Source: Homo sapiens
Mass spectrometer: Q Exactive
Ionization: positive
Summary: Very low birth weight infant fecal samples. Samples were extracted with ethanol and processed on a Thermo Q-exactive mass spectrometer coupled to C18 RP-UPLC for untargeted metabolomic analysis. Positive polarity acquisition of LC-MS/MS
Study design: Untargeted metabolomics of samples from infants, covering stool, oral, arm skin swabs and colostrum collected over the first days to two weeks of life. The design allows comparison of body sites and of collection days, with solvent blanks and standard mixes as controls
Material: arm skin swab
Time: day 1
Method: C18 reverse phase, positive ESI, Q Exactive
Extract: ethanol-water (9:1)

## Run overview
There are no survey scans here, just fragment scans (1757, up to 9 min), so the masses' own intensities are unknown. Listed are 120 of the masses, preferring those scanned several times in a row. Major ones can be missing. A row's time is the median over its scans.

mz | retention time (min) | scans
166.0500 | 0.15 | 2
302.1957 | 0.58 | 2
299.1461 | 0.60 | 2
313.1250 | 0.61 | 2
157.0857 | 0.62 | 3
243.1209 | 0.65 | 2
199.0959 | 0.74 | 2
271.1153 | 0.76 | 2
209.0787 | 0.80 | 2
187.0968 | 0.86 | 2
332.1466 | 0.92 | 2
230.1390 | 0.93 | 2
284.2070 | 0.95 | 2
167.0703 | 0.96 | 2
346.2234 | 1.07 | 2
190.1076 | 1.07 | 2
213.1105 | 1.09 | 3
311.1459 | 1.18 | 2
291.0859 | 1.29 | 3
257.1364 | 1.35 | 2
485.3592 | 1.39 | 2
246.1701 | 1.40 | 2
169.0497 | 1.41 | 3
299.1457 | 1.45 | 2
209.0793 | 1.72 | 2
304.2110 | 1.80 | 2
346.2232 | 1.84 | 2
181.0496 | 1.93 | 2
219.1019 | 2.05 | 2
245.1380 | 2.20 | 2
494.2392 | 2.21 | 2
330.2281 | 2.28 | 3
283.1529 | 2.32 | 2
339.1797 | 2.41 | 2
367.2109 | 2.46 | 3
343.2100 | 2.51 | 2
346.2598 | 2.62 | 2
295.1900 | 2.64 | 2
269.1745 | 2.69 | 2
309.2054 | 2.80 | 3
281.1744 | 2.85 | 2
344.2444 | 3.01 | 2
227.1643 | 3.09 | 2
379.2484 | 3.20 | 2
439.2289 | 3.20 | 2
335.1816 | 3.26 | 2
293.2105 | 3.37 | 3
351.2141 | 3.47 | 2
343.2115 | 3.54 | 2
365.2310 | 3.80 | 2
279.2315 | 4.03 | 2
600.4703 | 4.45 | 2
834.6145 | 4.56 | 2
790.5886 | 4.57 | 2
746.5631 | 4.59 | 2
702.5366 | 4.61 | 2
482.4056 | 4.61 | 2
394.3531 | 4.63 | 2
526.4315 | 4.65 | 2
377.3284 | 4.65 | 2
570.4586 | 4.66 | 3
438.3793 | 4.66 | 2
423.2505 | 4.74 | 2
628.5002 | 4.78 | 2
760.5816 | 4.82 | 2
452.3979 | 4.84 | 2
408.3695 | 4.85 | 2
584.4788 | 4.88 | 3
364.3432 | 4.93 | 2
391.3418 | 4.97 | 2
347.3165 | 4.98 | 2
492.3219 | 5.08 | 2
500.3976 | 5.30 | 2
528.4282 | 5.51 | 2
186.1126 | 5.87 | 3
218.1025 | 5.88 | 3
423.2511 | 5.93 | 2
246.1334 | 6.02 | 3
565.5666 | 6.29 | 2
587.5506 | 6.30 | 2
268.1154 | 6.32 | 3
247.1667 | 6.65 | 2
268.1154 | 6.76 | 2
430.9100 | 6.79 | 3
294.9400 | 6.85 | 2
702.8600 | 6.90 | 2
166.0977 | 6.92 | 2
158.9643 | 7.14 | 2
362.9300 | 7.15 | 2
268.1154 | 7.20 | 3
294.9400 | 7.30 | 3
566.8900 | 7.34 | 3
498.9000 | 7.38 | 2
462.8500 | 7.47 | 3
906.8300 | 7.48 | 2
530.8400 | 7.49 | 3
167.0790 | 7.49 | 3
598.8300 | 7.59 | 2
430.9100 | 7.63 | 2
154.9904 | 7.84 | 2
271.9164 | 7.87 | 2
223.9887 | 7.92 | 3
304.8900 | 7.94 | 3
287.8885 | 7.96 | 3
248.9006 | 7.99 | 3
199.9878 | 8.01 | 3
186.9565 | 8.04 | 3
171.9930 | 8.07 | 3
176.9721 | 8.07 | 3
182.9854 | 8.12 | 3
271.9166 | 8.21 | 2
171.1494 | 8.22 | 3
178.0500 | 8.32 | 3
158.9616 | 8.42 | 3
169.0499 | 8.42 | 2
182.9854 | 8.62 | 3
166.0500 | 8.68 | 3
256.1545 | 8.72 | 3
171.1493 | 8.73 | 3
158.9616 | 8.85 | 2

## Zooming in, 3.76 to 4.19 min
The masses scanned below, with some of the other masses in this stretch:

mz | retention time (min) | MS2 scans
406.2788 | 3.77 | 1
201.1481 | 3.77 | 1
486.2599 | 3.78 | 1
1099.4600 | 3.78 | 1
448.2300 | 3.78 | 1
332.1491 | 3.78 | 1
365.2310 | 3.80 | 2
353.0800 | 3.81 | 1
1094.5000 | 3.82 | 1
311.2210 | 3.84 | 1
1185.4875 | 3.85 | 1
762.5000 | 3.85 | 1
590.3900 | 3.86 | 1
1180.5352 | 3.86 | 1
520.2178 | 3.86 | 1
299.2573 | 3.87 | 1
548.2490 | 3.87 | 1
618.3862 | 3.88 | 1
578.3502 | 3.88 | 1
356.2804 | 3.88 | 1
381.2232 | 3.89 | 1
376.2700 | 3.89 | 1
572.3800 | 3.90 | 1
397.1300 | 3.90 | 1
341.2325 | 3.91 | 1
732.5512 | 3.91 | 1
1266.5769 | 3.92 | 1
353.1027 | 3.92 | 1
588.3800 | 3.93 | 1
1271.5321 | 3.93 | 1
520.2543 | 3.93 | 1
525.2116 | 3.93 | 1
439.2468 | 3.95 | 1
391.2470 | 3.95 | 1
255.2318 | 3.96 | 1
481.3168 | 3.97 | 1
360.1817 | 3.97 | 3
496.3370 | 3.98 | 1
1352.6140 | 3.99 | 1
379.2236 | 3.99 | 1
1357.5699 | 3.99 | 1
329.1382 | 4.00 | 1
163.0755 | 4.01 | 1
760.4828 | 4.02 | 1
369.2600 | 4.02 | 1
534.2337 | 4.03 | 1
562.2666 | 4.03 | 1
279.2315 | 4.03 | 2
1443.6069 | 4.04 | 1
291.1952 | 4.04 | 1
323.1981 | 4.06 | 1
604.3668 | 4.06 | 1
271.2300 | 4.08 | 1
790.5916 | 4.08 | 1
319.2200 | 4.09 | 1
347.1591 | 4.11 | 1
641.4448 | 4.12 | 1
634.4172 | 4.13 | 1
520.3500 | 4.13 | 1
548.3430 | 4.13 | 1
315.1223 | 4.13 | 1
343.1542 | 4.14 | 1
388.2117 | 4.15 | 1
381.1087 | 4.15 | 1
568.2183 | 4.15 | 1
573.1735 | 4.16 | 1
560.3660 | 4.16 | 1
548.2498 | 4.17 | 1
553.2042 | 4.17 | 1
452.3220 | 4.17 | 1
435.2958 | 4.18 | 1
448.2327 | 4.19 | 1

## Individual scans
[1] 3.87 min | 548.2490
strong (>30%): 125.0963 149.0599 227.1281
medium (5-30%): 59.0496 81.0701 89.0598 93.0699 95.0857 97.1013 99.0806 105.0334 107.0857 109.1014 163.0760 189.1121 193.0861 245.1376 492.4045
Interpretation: Ion formula probably C28H38NO10+.
Assigned peaks: 59.0496 C3H7O+; 81.0701 C6H9+; 89.0598 C4H9O2+; 93.0699 C7H9+; 95.0857 C7H11+; 97.1013 C7H13+; 99.0806 C6H11O+; 105.0334 C7H5O+; 107.0857 C8H11+; 109.1014 C8H13+; 125.0963 C8H13O+; 149.0599 C9H9O2+; 163.0760 C10H11O2+; 189.1121 C9H17O4+; 193.0861 C11H13O3+; 227.1281 C12H19O4+; 245.1376 C12H21O5+

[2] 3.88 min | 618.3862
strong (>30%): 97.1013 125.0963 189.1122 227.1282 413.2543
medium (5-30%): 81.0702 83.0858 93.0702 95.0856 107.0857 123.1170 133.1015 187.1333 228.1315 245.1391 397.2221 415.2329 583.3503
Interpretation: Ion formula probably C31H56NO11+.
Assigned peaks: 81.0702 C6H9+; 83.0858 C6H11+; 93.0702 C7H9+; 95.0856 C7H11+; 97.1013 C7H13+; 107.0857 C8H11+; 123.1170 C9H15+; 125.0963 C8H13O+; 133.1015 C10H13+; 187.1333 C10H19O3+; 189.1122 C9H17O4+; 227.1282 C12H19O4+; 245.1391 C12H21O5+; 397.2221 C21H33O7+; 413.2543 C22H37O7+; 415.2329 C21H35O8+; 583.3503 C31H51O10+ loss of H2O + NH3

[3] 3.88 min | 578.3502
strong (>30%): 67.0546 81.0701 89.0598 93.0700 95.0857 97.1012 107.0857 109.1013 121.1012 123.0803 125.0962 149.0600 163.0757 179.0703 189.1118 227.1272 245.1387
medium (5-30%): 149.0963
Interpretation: Low-mass fragments fit 121.1012 C9H13+, 109.1013 C8H13+, 107.0857 C8H11+, 97.1012 C7H13+, 95.0857 C7H11+, 93.0700 C7H9+, 89.0598 C4H9O2+, 81.0701 C6H9+, 67.0546 C5H7+.

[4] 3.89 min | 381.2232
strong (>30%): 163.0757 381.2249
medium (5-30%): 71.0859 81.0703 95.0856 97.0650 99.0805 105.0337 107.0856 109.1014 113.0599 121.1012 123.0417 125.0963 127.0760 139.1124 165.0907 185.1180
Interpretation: Ion formula probably C19H34NaO6+. Another ion of the same compound would help confirm this.
Assigned peaks: 71.0859 C5H11+; 81.0703 C6H9+; 95.0856 C7H11+; 97.0650 C6H9O+; 99.0805 C6H11O+; 105.0337 C7H5O+; 107.0856 C8H11+; 109.1014 C8H13+; 113.0599 C6H9O2+; 121.1012 C9H13+; 123.0417 C5H8NaO2+; 125.0963 C8H13O+; 127.0760 C7H11O2+; 139.1124 C9H15O+; 163.0757 C10H11O2+; 165.0907 C10H13O2+; 185.1180 C10H17O3+ loss of C9H17NaO3; 381.2249 precursor

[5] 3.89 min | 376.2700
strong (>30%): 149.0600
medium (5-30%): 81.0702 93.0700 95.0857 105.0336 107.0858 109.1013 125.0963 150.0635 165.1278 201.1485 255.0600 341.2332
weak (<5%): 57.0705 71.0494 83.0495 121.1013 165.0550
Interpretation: C19H38NO6+; most likely C19H34O6 as [M+NH4]+. No structure assigned.
Assigned peaks: 57.0705 C4H9+; 71.0494 C4H7O+; 81.0702 C6H9+; 83.0495 C5H7O+; 93.0700 C7H9+; 95.0857 C7H11+; 105.0336 C7H5O+; 107.0858 C8H11+; 109.1013 C8H13+; 121.1013 C9H13+; 125.0963 C8H13O+; 149.0600 C9H9O2+; 165.0550 C9H9O3+; 165.1278 C11H17O+; 201.1485 C11H21O3+ loss of C8H17NO3; 341.2332 C19H33O5+ loss of H2O + NH3

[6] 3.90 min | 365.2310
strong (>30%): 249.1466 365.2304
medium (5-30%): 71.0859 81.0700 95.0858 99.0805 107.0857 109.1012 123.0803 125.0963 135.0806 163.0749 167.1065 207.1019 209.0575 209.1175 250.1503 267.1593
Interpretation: Ion formula probably C21H33O5+. This scan alone may not settle the call.
Assigned peaks: 71.0859 C5H11+; 81.0700 C6H9+; 95.0858 C7H11+; 99.0805 C6H11O+; 107.0857 C8H11+; 109.1012 C8H13+; 125.0963 C8H13O+; 135.0806 C9H11O+; 163.0749 C10H11O2+; 167.1065 C10H15O2+ loss of C11H18O3; 207.1019 C12H15O3+ loss of C9H18O2; 209.1175 C12H17O3+ loss of C9H16O2; 267.1593 C15H23O4+ loss of C6H10O; 365.2304 precursor

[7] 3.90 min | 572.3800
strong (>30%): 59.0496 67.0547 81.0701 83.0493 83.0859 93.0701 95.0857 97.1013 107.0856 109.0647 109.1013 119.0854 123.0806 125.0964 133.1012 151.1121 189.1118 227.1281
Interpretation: Ion formula probably C30H54NO9+. This scan alone may not settle the call.
Assigned peaks: 59.0496 C3H7O+; 67.0547 C5H7+; 81.0701 C6H9+; 83.0493 C5H7O+; 83.0859 C6H11+; 93.0701 C7H9+; 95.0857 C7H11+; 97.1013 C7H13+; 107.0856 C8H11+; 109.0647 C7H9O+; 109.1013 C8H13+; 119.0854 C9H11+; 125.0964 C8H13O+; 133.1012 C10H13+; 151.1121 C10H15O+; 189.1118 C9H17O4+; 227.1281 C12H19O4+

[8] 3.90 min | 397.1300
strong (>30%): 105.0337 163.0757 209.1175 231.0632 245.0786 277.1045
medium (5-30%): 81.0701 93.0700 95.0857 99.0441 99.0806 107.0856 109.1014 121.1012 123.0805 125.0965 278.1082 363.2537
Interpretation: Low-mass fragments fit 121.1012 C9H13+, 109.1014 C8H13+, 107.0856 C8H11+, 95.0857 C7H11+, 93.0700 C7H9+, 81.0701 C6H9+.

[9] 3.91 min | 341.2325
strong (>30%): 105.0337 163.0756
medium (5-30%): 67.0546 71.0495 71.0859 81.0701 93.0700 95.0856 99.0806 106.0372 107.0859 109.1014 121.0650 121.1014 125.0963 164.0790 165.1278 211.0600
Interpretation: Elutes with scan 5, and the two masses fit one molecule, C19H34O6, as [M+NH4]+ there and [M+H-H2O]+ here. That would make the ion C19H33O5+.
Assigned peaks: 67.0546 C5H7+; 71.0495 C4H7O+; 71.0859 C5H11+; 81.0701 C6H9+; 93.0700 C7H9+; 95.0856 C7H11+; 99.0806 C6H11O+; 105.0337 C7H5O+; 107.0859 C8H11+; 109.1014 C8H13+; 121.0650 C8H9O+; 121.1014 C9H13+; 125.0963 C8H13O+; 163.0756 C10H11O2+; 165.1278 C11H17O+ loss of C8H16O4

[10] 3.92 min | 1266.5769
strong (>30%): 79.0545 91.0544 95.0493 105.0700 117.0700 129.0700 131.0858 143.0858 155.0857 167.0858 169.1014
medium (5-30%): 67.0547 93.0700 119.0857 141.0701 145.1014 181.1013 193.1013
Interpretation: Low-mass fragments fit 169.1014 C13H13+, 155.0857 C12H11+, 145.1014 C11H13+, 143.0858 C11H11+, 141.0701 C11H9+, 131.0858 C10H11+, 129.0700 C10H9+, 119.0857 C9H11+, 117.0700 C9H9+, 105.0700 C8H9+, 93.0700 C7H9+, 91.0544 C7H7+, 79.0545 C6H7+, 67.0547 C5H7+.

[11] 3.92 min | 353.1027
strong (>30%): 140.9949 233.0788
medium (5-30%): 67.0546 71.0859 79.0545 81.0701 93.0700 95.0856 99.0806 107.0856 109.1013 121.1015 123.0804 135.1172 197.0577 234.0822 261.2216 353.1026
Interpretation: Ion formula probably C18H18NaO6+.
Assigned peaks: 67.0546 C5H7+; 71.0859 C5H11+; 79.0545 C6H7+; 81.0701 C6H9+; 93.0700 C7H9+; 95.0856 C7H11+; 99.0806 C6H11O+; 107.0856 C8H11+; 109.1013 C8H13+; 121.1015 C9H13+; 135.1172 C10H15+; 197.0577 C11H10NaO2+ loss of C7H8O4; 233.0788 C11H14NaO4+ loss of C7H4O2; 353.1026 precursor

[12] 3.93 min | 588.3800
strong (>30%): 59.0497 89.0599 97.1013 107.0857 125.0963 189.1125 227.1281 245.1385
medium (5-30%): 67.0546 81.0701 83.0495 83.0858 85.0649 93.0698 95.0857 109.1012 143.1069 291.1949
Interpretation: Low-mass fragments fit 109.1012 C8H13+, 107.0857 C8H11+, 97.1013 C7H13+, 95.0857 C7H11+, 93.0698 C7H9+, 89.0599 C4H9O2+, 83.0858 C6H11+, 81.0701 C6H9+, 67.0546 C5H7+, 59.0497 C3H7O+.

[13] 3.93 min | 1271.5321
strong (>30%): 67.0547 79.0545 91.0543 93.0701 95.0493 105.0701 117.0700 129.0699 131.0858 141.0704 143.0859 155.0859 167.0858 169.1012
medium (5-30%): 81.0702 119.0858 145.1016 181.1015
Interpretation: Low-mass fragments fit 169.1012 C13H13+, 155.0859 C12H11+, 145.1016 C11H13+, 143.0859 C11H11+, 141.0704 C11H9+, 131.0858 C10H11+, 129.0699 C10H9+, 119.0858 C9H11+, 117.0700 C9H9+, 105.0701 C8H9+, 93.0701 C7H9+, 91.0543 C7H7+, 81.0702 C6H9+, 79.0545 C6H7+, 67.0547 C5H7+.

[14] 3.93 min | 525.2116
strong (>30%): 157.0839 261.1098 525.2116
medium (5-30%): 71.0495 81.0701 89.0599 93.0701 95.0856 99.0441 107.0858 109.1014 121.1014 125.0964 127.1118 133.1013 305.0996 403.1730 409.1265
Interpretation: C27H34NaO9+; most likely C27H34O9 as [M+Na]+. No structure assigned. This scan alone may not settle the call.
Assigned peaks: 71.0495 C4H7O+; 81.0701 C6H9+; 89.0599 C4H9O2+; 93.0701 C7H9+; 95.0856 C7H11+; 99.0441 C5H7O2+; 107.0858 C8H11+; 109.1014 C8H13+; 121.1014 C9H13+; 125.0964 C8H13O+; 127.1118 C8H15O+; 133.1013 C10H13+; 157.0839 C6H14NaO3+; 261.1098 C13H18NaO4+; 305.0996 C14H18NaO6+; 409.1265 C21H22NaO7+ loss of C6H12O2; 525.2116 precursor

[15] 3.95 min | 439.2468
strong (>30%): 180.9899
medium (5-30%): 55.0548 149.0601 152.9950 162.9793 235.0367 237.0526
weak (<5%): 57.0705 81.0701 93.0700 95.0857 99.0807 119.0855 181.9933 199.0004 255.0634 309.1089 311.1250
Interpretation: Ion formula probably C20H40O8P+. This scan alone may not settle the call.
Assigned peaks: 55.0548 C4H7+; 81.0701 C6H9+; 93.0700 C7H9+; 95.0857 C7H11+; 149.0601 C9H9O2+; 152.9950 C3H6O5P+; 162.9793 C4H4O5P+; 180.9899 C4H6O6P+; 199.0004 C4H8O7P+; 235.0367 C8H12O6P+; 237.0526 C8H14O6P+; 311.1250 C12H24O7P+ loss of C8H16O

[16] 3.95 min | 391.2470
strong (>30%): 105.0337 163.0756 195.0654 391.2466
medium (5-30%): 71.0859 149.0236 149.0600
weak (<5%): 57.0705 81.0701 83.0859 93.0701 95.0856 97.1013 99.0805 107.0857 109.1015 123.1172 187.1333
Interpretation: C21H36NaO5+; most likely C21H36O5 as [M+Na]+. No structure assigned. This scan alone may not settle the call.
Assigned peaks: 57.0705 C4H9+; 71.0859 C5H11+; 81.0701 C6H9+; 95.0856 C7H11+; 105.0337 C7H5O+; 149.0236 C8H5O3+; 149.0600 C9H9O2+; 163.0756 C10H11O2+; 187.1333 C10H19O3+; 195.0654 C10H11O4+; 391.2466 precursor

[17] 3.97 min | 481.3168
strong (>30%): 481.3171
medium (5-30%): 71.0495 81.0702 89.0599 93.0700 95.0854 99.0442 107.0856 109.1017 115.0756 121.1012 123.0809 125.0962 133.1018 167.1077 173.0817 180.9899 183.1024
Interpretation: The ion is C27H45O7+. This scan alone may not settle the call.
Assigned peaks: 71.0495 C4H7O+; 81.0702 C6H9+; 93.0700 C7H9+; 95.0854 C7H11+; 99.0442 C5H7O2+; 107.0856 C8H11+; 109.1017 C8H13+; 115.0756 C6H11O2+; 121.1012 C9H13+; 125.0962 C8H13O+; 133.1018 C10H13+; 167.1077 C10H15O2+; 173.0817 C8H13O4+; 183.1024 C10H15O3+; 481.3171 precursor

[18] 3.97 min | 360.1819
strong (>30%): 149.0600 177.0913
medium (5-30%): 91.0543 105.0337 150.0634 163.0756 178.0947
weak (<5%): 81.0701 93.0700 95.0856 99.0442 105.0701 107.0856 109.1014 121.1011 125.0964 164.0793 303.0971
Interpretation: C20H26NO5+; most likely C20H22O5 as [M+NH4]+. No structure assigned.
Assigned peaks: 91.0543 C7H7+; 105.0337 C7H5O+; 149.0600 C9H9O2+; 163.0756 C10H11O2+ loss of C10H15NO3; 177.0913 C11H13O2+ loss of C9H13NO3
Ranked candidates for C20H22O5 [M+NH4]+: Di(propylene glycol) dibenzoate, CC(COCC(C)OC(=O)c1ccccc1)OC(=O)c1ccccc1, p=0.05; O=C(CCc1ccccc1)OCCOCCOC(=O)c1ccccc1 (in silico), p=0.05; none of these, p=0.90

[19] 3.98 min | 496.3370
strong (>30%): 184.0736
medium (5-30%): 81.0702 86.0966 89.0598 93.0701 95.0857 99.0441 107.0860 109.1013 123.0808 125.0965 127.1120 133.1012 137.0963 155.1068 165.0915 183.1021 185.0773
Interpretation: The ion is C24H51NO7P+. Class: Glycerophospholipids. This scan alone may not settle the call.
Assigned peaks: 81.0702 C6H9+; 86.0966 C5H12N+; 93.0701 C7H9+; 95.0857 C7H11+; 99.0441 C5H7O2+; 107.0860 C8H11+; 109.1013 C8H13+; 125.0965 C8H13O+; 127.1120 C8H15O+; 133.1012 C10H13+; 137.0963 C9H13O+; 155.1068 C9H15O2+; 165.0915 C10H13O2+; 183.1021 C10H15O3+; 184.0736 C5H15NO4P+

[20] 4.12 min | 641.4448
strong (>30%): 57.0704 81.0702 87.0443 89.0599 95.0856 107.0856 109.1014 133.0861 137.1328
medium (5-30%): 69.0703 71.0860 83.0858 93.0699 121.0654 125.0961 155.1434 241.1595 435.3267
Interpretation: Low-mass fragments fit 137.1328 C10H17+, 121.0654 C8H9O+, 109.1014 C8H13+, 107.0856 C8H11+, 95.0856 C7H11+, 93.0699 C7H9+, 89.0599 C4H9O2+, 87.0443 C4H7O2+, 83.0858 C6H11+, 81.0702 C6H9+, 71.0860 C5H11+, 69.0703 C5H9+, 57.0704 C4H9+.

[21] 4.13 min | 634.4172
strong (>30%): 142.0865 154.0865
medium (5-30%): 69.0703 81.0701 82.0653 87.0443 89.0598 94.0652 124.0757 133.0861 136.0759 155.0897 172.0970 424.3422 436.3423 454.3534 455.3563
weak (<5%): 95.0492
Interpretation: Tentative formulas, best first: C32H60NO11+ 0.39. Mass differences fit C6H12O6 to 454.3534. Low-mass fragments fit 94.0652 C6H8N+, 89.0598 C4H9O2+, 87.0443 C4H7O2+, 82.0653 C5H8N+, 81.0701 C6H9+, 69.0703 C5H9+.

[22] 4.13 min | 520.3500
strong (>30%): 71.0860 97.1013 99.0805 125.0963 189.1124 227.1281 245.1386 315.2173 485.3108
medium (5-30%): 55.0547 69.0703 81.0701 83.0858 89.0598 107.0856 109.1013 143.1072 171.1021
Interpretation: C26H50NO9+; most likely C26H46O9 as [M+NH4]+. No structure assigned.
Assigned peaks: 55.0547 C4H7+; 69.0703 C5H9+; 71.0860 C5H11+; 81.0701 C6H9+; 83.0858 C6H11+; 89.0598 C4H9O2+; 97.1013 C7H13+; 99.0805 C6H11O+; 107.0856 C8H11+; 109.1013 C8H13+; 125.0963 C8H13O+; 143.1072 C8H15O2+; 171.1021 C9H15O3+; 189.1124 C9H17O4+; 227.1281 C12H19O4+; 245.1386 C12H21O5+; 315.2173 C17H31O5+; 485.3108 C26H45O8+ loss of H2O + NH3

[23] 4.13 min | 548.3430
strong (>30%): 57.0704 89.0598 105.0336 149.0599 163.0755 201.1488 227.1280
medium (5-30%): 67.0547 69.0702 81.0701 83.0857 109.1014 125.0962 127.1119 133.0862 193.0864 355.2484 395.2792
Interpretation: Ion formula probably C27H50NO10+.
Assigned peaks: 57.0704 C4H9+; 67.0547 C5H7+; 69.0702 C5H9+; 81.0701 C6H9+; 83.0857 C6H11+; 89.0598 C4H9O2+; 105.0336 C7H5O+; 109.1014 C8H13+; 125.0962 C8H13O+; 127.1119 C8H15O+; 133.0862 C6H13O3+; 149.0599 C9H9O2+; 163.0755 C10H11O2+; 193.0864 C11H13O3+; 201.1488 C11H21O3+; 227.1280 C12H19O4+; 355.2484 C20H35O5+ loss of C7H15NO5; 395.2792 C23H39O5+ loss of C4H11NO5
Ranked candidates for C27H46O10 [M+NH4]+: 18-O-b-Glucopyranoside of protoconstipaticacid, C=C1C(=O)OC(CCCCCCCCCCCCCC(C)OC2OC(CO)C(O)C(O)C2O)C1C(=O)O, p=0.08; CCCCOCCOCCOCCOCCOCCOCCOCCOCCOC(=O)c1ccccc1, p=0.07; none of these, p=0.85

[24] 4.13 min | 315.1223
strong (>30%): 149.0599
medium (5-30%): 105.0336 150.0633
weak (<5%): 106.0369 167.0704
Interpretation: [M+H]+ of C18H18O5, probably Diethylene glycol dibenzoate, O=C(OCCOCCOC(=O)c1ccccc1)c1ccccc1.
Assigned peaks: 105.0336 C7H5O+ benzoyl; 149.0599 C9H9O2+ loss of C9H10O3
Ranked candidates for C18H18O5 [M+H]+: Diethylene glycol dibenzoate, O=C(OCCOCCOC(=O)c1ccccc1)c1ccccc1, p=0.84; none of these, p=0.16

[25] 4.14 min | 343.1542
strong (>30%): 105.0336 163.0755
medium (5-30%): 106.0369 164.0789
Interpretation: Tentatively Di(propylene glycol) dibenzoate, CC(COCC(C)OC(=O)c1ccccc1)OC(=O)c1ccccc1 (C20H22O5, [M+H]+).
Assigned peaks: 105.0336 C7H5O+; 163.0755 C10H11O2+ loss of C10H12O3
Ranked candidates for C20H22O5 [M+H]+: Di(propylene glycol) dibenzoate, CC(COCC(C)OC(=O)c1ccccc1)OC(=O)c1ccccc1, p=0.61; 2-(2-benzoyloxypropoxy)propyl benzoate, CC(COC(=O)c1ccccc1)OCC(C)OC(=O)c1ccccc1, p=0.11; 3-(3-benzoyloxypropoxy)propyl benzoate, O=C(OCCCOCCCOC(=O)c1ccccc1)c1ccccc1, p=0.10; 2-(1-benzoyloxypropan-2-yloxy)propyl benzoate, CC(COC(=O)c1ccccc1)OC(C)COC(=O)c1ccccc1, p=0.09; none of these, p=0.09

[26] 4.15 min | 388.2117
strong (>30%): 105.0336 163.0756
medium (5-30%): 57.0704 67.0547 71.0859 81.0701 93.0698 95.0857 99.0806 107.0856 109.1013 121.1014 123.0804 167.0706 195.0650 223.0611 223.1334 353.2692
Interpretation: The ion is C22H30NO5+. This scan alone may not settle the call.
Assigned peaks: 57.0704 C4H9+; 67.0547 C5H7+; 71.0859 C5H11+; 81.0701 C6H9+; 93.0698 C7H9+; 95.0857 C7H11+; 99.0806 C6H11O+; 105.0336 C7H5O+; 107.0856 C8H11+; 109.1013 C8H13+; 121.1014 C9H13+; 163.0756 C10H11O2+; 167.0706 C9H11O3+; 195.0650 C10H11O4+ loss of C12H19NO; 223.0611 C11H11O5+ loss of C11H19N; 223.1334 C13H19O3+ loss of C9H11NO2

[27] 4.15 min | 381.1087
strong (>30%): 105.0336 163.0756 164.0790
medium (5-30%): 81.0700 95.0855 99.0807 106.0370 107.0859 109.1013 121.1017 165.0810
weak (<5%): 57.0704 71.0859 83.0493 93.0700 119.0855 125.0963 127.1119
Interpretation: Ion formula probably C20H22KO5+.
Assigned peaks: 57.0704 C4H9+; 71.0859 C5H11+; 81.0700 C6H9+; 83.0493 C5H7O+; 95.0855 C7H11+; 99.0807 C6H11O+; 105.0336 C7H5O+; 107.0859 C8H11+; 109.1013 C8H13+; 121.1017 C9H13+; 125.0963 C8H13O+; 163.0756 C10H11O2+

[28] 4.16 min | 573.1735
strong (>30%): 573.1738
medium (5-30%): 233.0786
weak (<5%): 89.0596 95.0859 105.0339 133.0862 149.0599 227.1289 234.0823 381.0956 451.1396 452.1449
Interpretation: C30H30NaO10+; most likely C30H30O10 as [M+Na]+. No structure assigned.
Assigned peaks: 89.0596 C4H9O2+; 95.0859 C7H11+; 105.0339 C7H5O+; 133.0862 C6H13O3+; 149.0599 C9H9O2+; 227.1289 C12H19O4+; 233.0786 C11H14NaO4+; 573.1738 precursor
Ranked candidates for C30H30O10 [M+Na]+: O=C(OCCOCCOC(=O)c1ccccc1C(=O)OCCOCCOC(=O)c1ccccc1)c1ccccc1 (in silico), p=0.22; none of these, p=0.78

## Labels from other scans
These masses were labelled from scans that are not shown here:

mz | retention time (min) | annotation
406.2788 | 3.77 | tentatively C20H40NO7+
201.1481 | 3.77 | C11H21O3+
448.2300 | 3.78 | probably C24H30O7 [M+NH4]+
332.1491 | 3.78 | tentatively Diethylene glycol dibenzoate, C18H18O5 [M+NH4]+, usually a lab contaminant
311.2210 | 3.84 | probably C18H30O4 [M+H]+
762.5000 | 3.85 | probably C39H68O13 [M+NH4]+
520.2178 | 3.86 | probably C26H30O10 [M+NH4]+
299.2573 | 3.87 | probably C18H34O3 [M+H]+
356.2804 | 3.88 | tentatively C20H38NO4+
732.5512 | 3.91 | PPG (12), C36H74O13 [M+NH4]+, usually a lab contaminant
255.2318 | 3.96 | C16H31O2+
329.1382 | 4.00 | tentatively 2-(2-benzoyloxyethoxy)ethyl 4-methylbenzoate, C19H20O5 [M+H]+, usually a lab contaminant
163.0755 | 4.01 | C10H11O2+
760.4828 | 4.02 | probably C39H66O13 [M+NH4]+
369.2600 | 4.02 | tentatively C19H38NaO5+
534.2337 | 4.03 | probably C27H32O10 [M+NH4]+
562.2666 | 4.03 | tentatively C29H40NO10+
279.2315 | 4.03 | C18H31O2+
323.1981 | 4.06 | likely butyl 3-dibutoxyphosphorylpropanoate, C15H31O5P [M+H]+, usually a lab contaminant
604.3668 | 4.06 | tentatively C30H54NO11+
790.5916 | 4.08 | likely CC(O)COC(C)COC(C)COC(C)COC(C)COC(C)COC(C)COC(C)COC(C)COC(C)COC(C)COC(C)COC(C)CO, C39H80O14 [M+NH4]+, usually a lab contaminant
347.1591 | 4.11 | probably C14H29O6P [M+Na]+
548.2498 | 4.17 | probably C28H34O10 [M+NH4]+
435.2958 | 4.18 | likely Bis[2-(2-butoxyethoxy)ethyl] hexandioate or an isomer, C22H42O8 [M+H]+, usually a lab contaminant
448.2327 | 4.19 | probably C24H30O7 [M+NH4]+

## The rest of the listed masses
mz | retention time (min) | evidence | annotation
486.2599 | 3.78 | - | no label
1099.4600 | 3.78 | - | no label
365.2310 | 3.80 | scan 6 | tentatively C21H33O5+
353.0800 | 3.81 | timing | probably [M+K]+ of the molecule that gives 332.1491 (tentatively Diethylene glycol dibenzoate), usually a lab contaminant
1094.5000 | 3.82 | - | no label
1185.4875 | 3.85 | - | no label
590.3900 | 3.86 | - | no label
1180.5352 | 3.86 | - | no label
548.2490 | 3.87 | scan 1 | tentatively C28H38NO10+
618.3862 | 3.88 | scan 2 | tentatively C31H56NO11+
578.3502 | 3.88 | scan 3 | no label
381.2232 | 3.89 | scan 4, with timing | probably [M+Na]+ of the molecule that gives 376.2700 (C19H34O6)
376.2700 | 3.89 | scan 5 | probably C19H34O6 [M+NH4]+
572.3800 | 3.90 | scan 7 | tentatively C30H54NO9+
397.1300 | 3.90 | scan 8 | no label
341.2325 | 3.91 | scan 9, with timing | probably [M+H-H2O]+ of the molecule that gives 376.2700 (C19H34O6)
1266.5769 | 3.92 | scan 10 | no label
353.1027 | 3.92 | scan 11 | tentatively C18H18NaO6+
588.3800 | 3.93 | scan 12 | no label
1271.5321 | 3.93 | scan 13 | no label
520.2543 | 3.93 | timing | probably [M+NH4]+ of the molecule that gives 525.2116 (C27H34O9)
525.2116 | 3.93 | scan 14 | probably C27H34O9 [M+Na]+
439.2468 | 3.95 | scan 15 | tentatively C20H40O8P+
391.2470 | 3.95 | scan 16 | probably C21H36O5 [M+Na]+
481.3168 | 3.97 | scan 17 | probably C27H45O7+
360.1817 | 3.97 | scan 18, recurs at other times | probably C20H22O5 [M+NH4]+ (perhaps background, or a peak's tail)
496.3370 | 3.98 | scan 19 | probably C24H51NO7P+
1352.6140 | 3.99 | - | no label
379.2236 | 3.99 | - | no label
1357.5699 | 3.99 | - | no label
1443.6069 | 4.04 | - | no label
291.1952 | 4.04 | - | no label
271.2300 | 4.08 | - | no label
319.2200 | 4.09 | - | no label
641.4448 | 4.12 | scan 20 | no label
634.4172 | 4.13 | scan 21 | no label
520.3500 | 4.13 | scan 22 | probably C26H46O9 [M+NH4]+
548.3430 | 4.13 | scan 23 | tentatively C27H50NO10+
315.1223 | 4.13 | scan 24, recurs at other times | likely Diethylene glycol dibenzoate, C18H18O5 [M+H]+, usually a lab contaminant (perhaps background, or a peak's tail)
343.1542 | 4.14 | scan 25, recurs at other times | tentatively Di(propylene glycol) dibenzoate, C20H22O5 [M+H]+, usually a lab contaminant (perhaps background, or a peak's tail)
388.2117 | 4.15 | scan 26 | probably C22H30NO5+
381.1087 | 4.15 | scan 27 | tentatively C20H22KO5+
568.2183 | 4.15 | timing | probably [M+NH4]+ of the molecule that gives 573.1735 (C30H30O10)
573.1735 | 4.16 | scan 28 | probably C30H30O10 [M+Na]+
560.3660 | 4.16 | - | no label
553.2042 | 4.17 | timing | probably [M+Na]+ of the molecule that gives 548.2498 (C28H34O10)
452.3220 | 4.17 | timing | probably [M+NH4]+ of the molecule that gives 435.2958 (likely Bis[2-(2-butoxyethoxy)ethyl] hexandioate or an isomer), usually a lab contaminant

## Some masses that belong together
- At 3.78 min, 2 masses probably come from one molecule, tentatively Diethylene glycol dibenzoate (C18H18O5), usually a lab contaminant: 332.1491 [M+NH4]+ and 353.0800 [M+K]+.
- At 3.89 min, 3 masses probably come from one molecule, C19H34O6: 376.2700 [M+NH4]+, 381.2232 [M+Na]+ and 341.2325 [M+H-H2O]+.
- At 3.93 min, 2 masses probably come from one molecule, C27H34O9: 525.2116 [M+Na]+ and 520.2543 [M+NH4]+.
- At 4.16 min, 2 masses probably come from one molecule, C30H30O10: 573.1735 [M+Na]+ and 568.2183 [M+NH4]+.
- At 4.17 min, 2 masses probably come from one molecule, C28H34O10: 548.2498 [M+NH4]+ and 553.2042 [M+Na]+.
- At 4.18 min, 2 masses probably come from one molecule, likely Bis[2-(2-butoxyethoxy)ethyl] hexandioate or an isomer (C22H42O8), usually a lab contaminant: 435.2958 [M+H]+ and 452.3220 [M+NH4]+.